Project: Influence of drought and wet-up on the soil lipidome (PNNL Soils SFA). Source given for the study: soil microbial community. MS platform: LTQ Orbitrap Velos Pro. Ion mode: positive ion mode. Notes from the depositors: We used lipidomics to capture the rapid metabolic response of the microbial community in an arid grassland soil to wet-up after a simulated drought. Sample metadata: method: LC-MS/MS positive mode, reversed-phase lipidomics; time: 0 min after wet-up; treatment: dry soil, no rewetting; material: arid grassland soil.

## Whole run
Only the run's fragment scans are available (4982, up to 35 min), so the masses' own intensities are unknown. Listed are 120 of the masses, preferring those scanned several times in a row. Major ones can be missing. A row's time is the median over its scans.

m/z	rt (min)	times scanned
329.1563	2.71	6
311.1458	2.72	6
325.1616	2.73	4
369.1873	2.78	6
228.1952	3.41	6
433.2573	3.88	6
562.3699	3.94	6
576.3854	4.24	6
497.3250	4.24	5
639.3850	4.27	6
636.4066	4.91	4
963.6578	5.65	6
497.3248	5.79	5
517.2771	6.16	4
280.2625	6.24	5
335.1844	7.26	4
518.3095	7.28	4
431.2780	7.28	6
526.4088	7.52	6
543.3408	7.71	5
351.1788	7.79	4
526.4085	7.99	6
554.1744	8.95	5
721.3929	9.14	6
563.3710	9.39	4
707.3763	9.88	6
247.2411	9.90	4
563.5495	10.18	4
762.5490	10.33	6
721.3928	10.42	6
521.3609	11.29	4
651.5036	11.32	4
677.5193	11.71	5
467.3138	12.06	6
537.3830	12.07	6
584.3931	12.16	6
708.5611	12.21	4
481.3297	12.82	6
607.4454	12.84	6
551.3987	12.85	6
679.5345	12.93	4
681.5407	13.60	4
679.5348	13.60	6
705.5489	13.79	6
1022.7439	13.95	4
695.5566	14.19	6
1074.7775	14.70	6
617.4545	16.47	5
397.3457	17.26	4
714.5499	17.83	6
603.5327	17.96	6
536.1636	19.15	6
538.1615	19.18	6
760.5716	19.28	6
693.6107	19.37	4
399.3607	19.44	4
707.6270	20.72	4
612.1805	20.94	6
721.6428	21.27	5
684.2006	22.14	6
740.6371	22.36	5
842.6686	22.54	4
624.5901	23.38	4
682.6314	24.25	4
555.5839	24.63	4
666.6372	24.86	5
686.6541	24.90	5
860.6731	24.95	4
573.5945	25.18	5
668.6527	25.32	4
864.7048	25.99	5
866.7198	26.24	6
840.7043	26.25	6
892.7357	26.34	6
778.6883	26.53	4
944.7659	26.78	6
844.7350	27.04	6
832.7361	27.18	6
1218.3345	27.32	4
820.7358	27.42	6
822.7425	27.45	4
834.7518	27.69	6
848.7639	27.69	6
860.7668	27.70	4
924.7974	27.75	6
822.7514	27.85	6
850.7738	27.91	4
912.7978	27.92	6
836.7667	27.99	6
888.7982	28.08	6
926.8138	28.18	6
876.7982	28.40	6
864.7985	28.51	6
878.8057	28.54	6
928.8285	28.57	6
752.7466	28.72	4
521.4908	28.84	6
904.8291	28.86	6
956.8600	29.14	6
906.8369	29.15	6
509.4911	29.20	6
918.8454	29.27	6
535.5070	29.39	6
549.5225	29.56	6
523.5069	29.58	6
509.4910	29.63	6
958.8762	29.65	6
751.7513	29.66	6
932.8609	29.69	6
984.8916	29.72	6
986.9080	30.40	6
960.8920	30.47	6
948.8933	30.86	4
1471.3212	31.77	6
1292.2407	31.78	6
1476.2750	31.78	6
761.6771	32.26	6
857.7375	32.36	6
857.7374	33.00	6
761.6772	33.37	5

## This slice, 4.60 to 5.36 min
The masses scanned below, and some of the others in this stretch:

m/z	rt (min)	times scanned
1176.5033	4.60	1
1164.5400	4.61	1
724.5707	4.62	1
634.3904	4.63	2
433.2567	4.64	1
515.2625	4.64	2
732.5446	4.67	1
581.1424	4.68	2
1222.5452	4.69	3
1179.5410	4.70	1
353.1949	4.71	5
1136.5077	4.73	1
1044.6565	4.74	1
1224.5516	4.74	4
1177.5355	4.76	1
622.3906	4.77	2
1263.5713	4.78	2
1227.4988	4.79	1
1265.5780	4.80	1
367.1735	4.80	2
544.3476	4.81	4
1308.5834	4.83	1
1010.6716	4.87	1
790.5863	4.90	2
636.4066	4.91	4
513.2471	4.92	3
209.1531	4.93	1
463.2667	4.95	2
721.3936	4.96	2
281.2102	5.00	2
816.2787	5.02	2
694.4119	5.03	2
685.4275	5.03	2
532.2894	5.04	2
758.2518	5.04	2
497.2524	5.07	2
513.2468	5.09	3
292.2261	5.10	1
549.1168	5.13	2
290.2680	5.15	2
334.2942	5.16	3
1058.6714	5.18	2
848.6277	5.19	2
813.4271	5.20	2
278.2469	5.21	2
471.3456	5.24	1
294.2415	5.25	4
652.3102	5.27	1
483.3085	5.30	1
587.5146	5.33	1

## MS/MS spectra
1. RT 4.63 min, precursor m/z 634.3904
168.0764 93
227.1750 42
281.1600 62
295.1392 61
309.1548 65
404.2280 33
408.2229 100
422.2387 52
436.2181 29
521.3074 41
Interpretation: Ion C31H52N7O7+, likely [M+H]+ of C31H51N7O7; structure open.

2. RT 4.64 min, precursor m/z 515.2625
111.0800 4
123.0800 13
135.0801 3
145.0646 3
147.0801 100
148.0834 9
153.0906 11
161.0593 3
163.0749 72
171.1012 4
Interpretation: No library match. Tentative formulas, best first: C29H39O8+ 0.77. Low-mass fragments fit 123.0800 C8H11O+.

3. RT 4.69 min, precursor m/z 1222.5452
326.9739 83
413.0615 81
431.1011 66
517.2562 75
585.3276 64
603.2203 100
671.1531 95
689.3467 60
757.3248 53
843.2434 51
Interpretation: Tentative composition C56H88NO28+. This ion alone may not settle the call.

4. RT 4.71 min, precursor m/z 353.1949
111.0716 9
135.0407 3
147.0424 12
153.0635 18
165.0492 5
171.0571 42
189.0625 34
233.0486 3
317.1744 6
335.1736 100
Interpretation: Composition C19H29O6+; not identified further. A better scan would help confirm this. Some main peaks are unassigned, so the spectrum may be mixed.

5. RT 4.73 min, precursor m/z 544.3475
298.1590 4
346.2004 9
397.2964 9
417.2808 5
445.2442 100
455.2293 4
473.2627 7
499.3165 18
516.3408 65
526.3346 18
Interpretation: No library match. No formula scored well.

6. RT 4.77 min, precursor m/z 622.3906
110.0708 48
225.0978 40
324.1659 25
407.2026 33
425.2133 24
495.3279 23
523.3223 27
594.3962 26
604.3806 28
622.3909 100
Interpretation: Ion C30H52N7O7+, likely [M+H]+ of C30H51N7O7; structure open.

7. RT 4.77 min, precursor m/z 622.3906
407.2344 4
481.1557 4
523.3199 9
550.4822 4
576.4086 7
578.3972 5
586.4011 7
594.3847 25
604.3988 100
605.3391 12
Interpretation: Composition C30H52N7O7+; not identified further. A better scan would help confirm this. Some main peaks are unassigned, so the spectrum may be mixed.

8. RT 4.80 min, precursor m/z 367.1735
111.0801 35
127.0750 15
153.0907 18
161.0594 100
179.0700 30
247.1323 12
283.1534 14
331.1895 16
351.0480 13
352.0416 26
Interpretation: Ion C19H27O7+, likely [M+H]+ of C19H26O7; structure open.

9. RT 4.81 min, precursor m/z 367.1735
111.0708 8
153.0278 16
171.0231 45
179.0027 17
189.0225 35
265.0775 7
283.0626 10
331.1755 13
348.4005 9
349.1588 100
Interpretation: Tentative composition C19H27O7+. A better scan would help confirm this.

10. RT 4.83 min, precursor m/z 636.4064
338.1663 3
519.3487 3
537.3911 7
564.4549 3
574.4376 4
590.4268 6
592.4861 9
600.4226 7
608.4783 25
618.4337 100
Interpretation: Tentative composition C31H54N7O7+. A better scan would help confirm this. Some main peaks are unassigned, so the spectrum may be mixed.

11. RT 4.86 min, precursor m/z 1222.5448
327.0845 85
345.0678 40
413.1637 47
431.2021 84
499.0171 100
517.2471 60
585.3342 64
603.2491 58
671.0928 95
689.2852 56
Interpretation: Tentative composition C56H88NO28+. This ion alone may not settle the call.

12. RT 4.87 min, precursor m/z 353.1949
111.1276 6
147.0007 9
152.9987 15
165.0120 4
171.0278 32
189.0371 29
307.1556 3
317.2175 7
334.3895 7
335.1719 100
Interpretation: Composition C19H29O6+; not identified further. A better scan would help confirm this. Some main peaks are unassigned, so the spectrum may be mixed.

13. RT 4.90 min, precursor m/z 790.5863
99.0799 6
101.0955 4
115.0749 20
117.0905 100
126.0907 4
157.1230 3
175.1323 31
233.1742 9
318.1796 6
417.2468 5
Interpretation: Likely CC(O)COC(C)COC(C)COC(C)COC(C)COC(C)COC(C)COC(C)COC(C)COC(C)COC(C)COC(C)COC(C)CO (C39H80O14, [M+NH4]+). Class: Organooxygen compounds.
Possible structures for C39H80O14 [M+NH4]+ (probability):
CC(O)COC(C)COC(C)COC(C)COC(C)COC(C)COC(C)COC(C)COC(C)COC(C)COC(C)COC(C)COC(C)CO: 0.74
something else: 0.26

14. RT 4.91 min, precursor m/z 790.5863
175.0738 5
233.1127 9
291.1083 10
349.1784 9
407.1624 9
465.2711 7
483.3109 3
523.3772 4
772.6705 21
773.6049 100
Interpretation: Composition C39H84NO14+; not identified further. A better scan would help confirm this. Some main peaks are unassigned, so the spectrum may be mixed.

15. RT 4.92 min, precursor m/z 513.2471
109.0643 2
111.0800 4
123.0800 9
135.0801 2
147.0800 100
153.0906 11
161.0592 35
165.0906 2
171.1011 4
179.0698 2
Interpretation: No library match. Tentative formulas, best first: C29H37O8+ 0.88. If right, neutral C29H36O8, [M+H]+. Low-mass fragments fit 123.0800 C8H11O+.

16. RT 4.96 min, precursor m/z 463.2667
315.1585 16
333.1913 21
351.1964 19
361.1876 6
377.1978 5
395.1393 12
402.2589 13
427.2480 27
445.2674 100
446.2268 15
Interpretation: Tentative composition C26H39O7+. A better scan would help confirm this. Some main peaks are unassigned, so the spectrum may be mixed.

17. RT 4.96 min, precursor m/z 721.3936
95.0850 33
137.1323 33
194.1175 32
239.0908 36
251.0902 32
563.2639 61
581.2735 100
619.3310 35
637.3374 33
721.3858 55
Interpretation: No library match. No formula scored well. Low-mass fragments fit 137.1323 C10H17+, 95.0850 C7H11+.

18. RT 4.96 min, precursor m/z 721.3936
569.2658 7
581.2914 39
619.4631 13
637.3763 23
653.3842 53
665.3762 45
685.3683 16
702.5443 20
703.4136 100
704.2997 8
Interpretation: Tentative composition C43H53N4O6+. A better scan would help confirm this.

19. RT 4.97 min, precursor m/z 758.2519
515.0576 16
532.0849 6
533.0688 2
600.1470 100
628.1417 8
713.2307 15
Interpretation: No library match. Tentative formulas, best first: C39H40N3O13+ 0.09. Neutral losses: CH3NO to 713.2307.

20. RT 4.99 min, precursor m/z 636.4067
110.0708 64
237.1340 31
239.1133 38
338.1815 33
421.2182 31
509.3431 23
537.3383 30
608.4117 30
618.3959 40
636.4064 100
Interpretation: Ion C31H54N7O7+, likely [M+H]+ of C31H53N7O7; structure open.

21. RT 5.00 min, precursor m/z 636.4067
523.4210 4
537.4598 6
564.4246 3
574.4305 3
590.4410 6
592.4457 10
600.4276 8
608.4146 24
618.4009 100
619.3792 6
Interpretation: Tentative composition C31H54N7O7+. A better scan would help confirm this.

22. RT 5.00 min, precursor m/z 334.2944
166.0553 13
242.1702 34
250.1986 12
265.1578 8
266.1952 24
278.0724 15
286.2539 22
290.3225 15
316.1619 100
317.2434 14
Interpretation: Tentative composition C18H40NO4+. A better scan would help confirm this. Some main peaks are unassigned, so the spectrum may be mixed.

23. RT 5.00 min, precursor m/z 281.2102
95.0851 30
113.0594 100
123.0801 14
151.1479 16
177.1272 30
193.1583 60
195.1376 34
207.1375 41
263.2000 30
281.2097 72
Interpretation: Composition C17H29O3+; not identified further.

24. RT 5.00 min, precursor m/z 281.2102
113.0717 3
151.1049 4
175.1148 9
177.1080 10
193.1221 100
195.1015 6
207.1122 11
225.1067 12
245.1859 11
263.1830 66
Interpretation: Tentative composition C17H29O3+.
Possible structures for C17H28O3 [M+H]+ (probability):
CCC=CCC1C(=O)CCC1CCCCCC(=O)OC: 0.07
something else: 0.93

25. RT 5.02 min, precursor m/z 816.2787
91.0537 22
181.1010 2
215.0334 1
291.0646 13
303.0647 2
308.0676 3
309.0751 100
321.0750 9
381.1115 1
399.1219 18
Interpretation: Tentative composition C50H42NO10+.
Possible structures for C50H38O10 [M+NH4]+ (probability):
O=C(Cc1ccccc1)Oc1c(OC(=O)Cc2ccccc2)c(-c2ccc(O)cc2)c(OC(=O)Cc2ccccc2)c(OC(=O)Cc2ccccc2)c1-c1ccc(O)cc1: 0.45
something else: 0.55

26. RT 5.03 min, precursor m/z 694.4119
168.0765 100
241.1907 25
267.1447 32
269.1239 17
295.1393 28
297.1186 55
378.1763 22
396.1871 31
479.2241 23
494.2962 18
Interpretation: Tentative composition C33H56N7O9+.

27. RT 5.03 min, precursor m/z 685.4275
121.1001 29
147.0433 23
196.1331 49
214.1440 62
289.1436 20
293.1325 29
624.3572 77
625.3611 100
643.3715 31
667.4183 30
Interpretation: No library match. No formula scored well. Neutral losses: H2O to 667.4183.

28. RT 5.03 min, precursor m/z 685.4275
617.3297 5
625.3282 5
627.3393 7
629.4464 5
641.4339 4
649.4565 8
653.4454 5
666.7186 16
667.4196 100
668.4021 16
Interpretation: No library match. Tentative formulas, best first: C34H62N4O8P+ 0.12. Neutral losses: NH3 to 668.4021.

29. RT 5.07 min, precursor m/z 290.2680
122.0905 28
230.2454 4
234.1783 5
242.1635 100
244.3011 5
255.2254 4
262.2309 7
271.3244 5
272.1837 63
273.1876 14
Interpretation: Tentative composition C16H36NO3+. A better scan would help confirm this. Some main peaks are unassigned, so the spectrum may be mixed.

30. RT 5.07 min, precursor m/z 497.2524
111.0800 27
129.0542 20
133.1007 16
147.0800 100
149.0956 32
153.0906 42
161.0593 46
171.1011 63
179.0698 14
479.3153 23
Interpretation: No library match. Tentative formulas, best first: C29H37O7+ 0.62. Low-mass fragments fit 171.1011 C9H15O3+, 149.0956 C10H13O+, 133.1007 C10H13+, 129.0542 C6H9O3+, 111.0800 C7H11O+.

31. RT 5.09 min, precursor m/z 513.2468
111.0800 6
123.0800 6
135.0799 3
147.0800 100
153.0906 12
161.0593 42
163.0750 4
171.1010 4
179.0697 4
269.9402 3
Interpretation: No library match. Tentative formulas, best first: C29H37O8+ 0.83. Low-mass fragments fit 123.0800 C8H11O+, 111.0800 C7H11O+.

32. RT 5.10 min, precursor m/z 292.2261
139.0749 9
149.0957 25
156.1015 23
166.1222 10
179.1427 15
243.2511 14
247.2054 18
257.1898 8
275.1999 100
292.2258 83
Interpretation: Composition C18H30NO2+; not identified further.

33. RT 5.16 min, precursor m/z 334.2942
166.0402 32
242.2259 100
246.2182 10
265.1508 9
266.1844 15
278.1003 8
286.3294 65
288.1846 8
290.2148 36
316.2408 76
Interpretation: Tentative composition C18H40NO4+. A better scan would help confirm this.

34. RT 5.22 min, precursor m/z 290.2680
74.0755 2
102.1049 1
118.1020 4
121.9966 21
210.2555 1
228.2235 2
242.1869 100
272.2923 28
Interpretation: Tentative composition C16H36NO3+. Some main peaks are unassigned, so the spectrum may be mixed.

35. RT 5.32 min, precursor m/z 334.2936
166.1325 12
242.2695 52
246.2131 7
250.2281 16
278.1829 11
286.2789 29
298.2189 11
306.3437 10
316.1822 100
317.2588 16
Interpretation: Tentative composition C18H40NO4+. A better scan would help confirm this.

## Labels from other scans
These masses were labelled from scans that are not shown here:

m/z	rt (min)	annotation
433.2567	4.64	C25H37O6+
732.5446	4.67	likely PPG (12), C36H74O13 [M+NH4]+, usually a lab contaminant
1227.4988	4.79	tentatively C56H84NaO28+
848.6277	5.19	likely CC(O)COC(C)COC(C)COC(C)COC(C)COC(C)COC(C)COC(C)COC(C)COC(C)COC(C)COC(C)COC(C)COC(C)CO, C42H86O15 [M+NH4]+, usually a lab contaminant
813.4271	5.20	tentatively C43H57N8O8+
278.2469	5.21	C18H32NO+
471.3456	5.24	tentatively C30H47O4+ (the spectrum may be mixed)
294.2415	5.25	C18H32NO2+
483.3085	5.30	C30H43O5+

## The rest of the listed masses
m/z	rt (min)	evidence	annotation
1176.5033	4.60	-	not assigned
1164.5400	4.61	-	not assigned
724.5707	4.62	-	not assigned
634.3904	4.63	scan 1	probably C31H51N7O7 [M+H]+
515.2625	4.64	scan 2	not assigned
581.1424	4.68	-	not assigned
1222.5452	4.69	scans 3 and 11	tentatively C56H88NO28+
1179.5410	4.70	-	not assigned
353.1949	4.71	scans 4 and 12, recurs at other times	probably C19H29O6+ (the spectrum may be mixed) (perhaps background, or a peak's tail)
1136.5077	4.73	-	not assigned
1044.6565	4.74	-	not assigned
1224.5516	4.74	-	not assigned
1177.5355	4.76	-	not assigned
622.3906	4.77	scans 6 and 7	probably C30H51N7O7 [M+H]+
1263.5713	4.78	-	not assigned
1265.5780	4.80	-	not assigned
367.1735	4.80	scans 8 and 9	probably C19H26O7 [M+H]+
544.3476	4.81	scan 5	not assigned
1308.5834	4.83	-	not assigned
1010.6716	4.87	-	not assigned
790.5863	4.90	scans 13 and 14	likely CC(O)COC(C)COC(C)COC(C)COC(C)COC(C)COC(C)COC(C)COC(C)COC(C)COC(C)COC(C)COC(C)CO, C39H80O14 [M+NH4]+, usually a lab contaminant
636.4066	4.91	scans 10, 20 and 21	probably C31H53N7O7 [M+H]+
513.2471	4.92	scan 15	not assigned
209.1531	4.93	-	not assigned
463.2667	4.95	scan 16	tentatively C26H39O7+ (the spectrum may be mixed)
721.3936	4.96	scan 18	tentatively C43H53N4O6+
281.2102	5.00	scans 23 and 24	C17H29O3+
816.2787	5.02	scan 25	tentatively C50H42NO10+
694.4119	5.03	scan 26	tentatively C33H56N7O9+
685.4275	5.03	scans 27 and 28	not assigned
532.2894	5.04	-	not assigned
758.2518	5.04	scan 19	not assigned
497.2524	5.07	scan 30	not assigned
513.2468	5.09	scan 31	not assigned
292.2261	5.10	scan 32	C18H30NO2+
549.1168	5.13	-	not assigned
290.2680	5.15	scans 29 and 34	tentatively C16H36NO3+ (the spectrum may be mixed)
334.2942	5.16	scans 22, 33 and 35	tentatively C18H40NO4+ (the spectrum may be mixed)
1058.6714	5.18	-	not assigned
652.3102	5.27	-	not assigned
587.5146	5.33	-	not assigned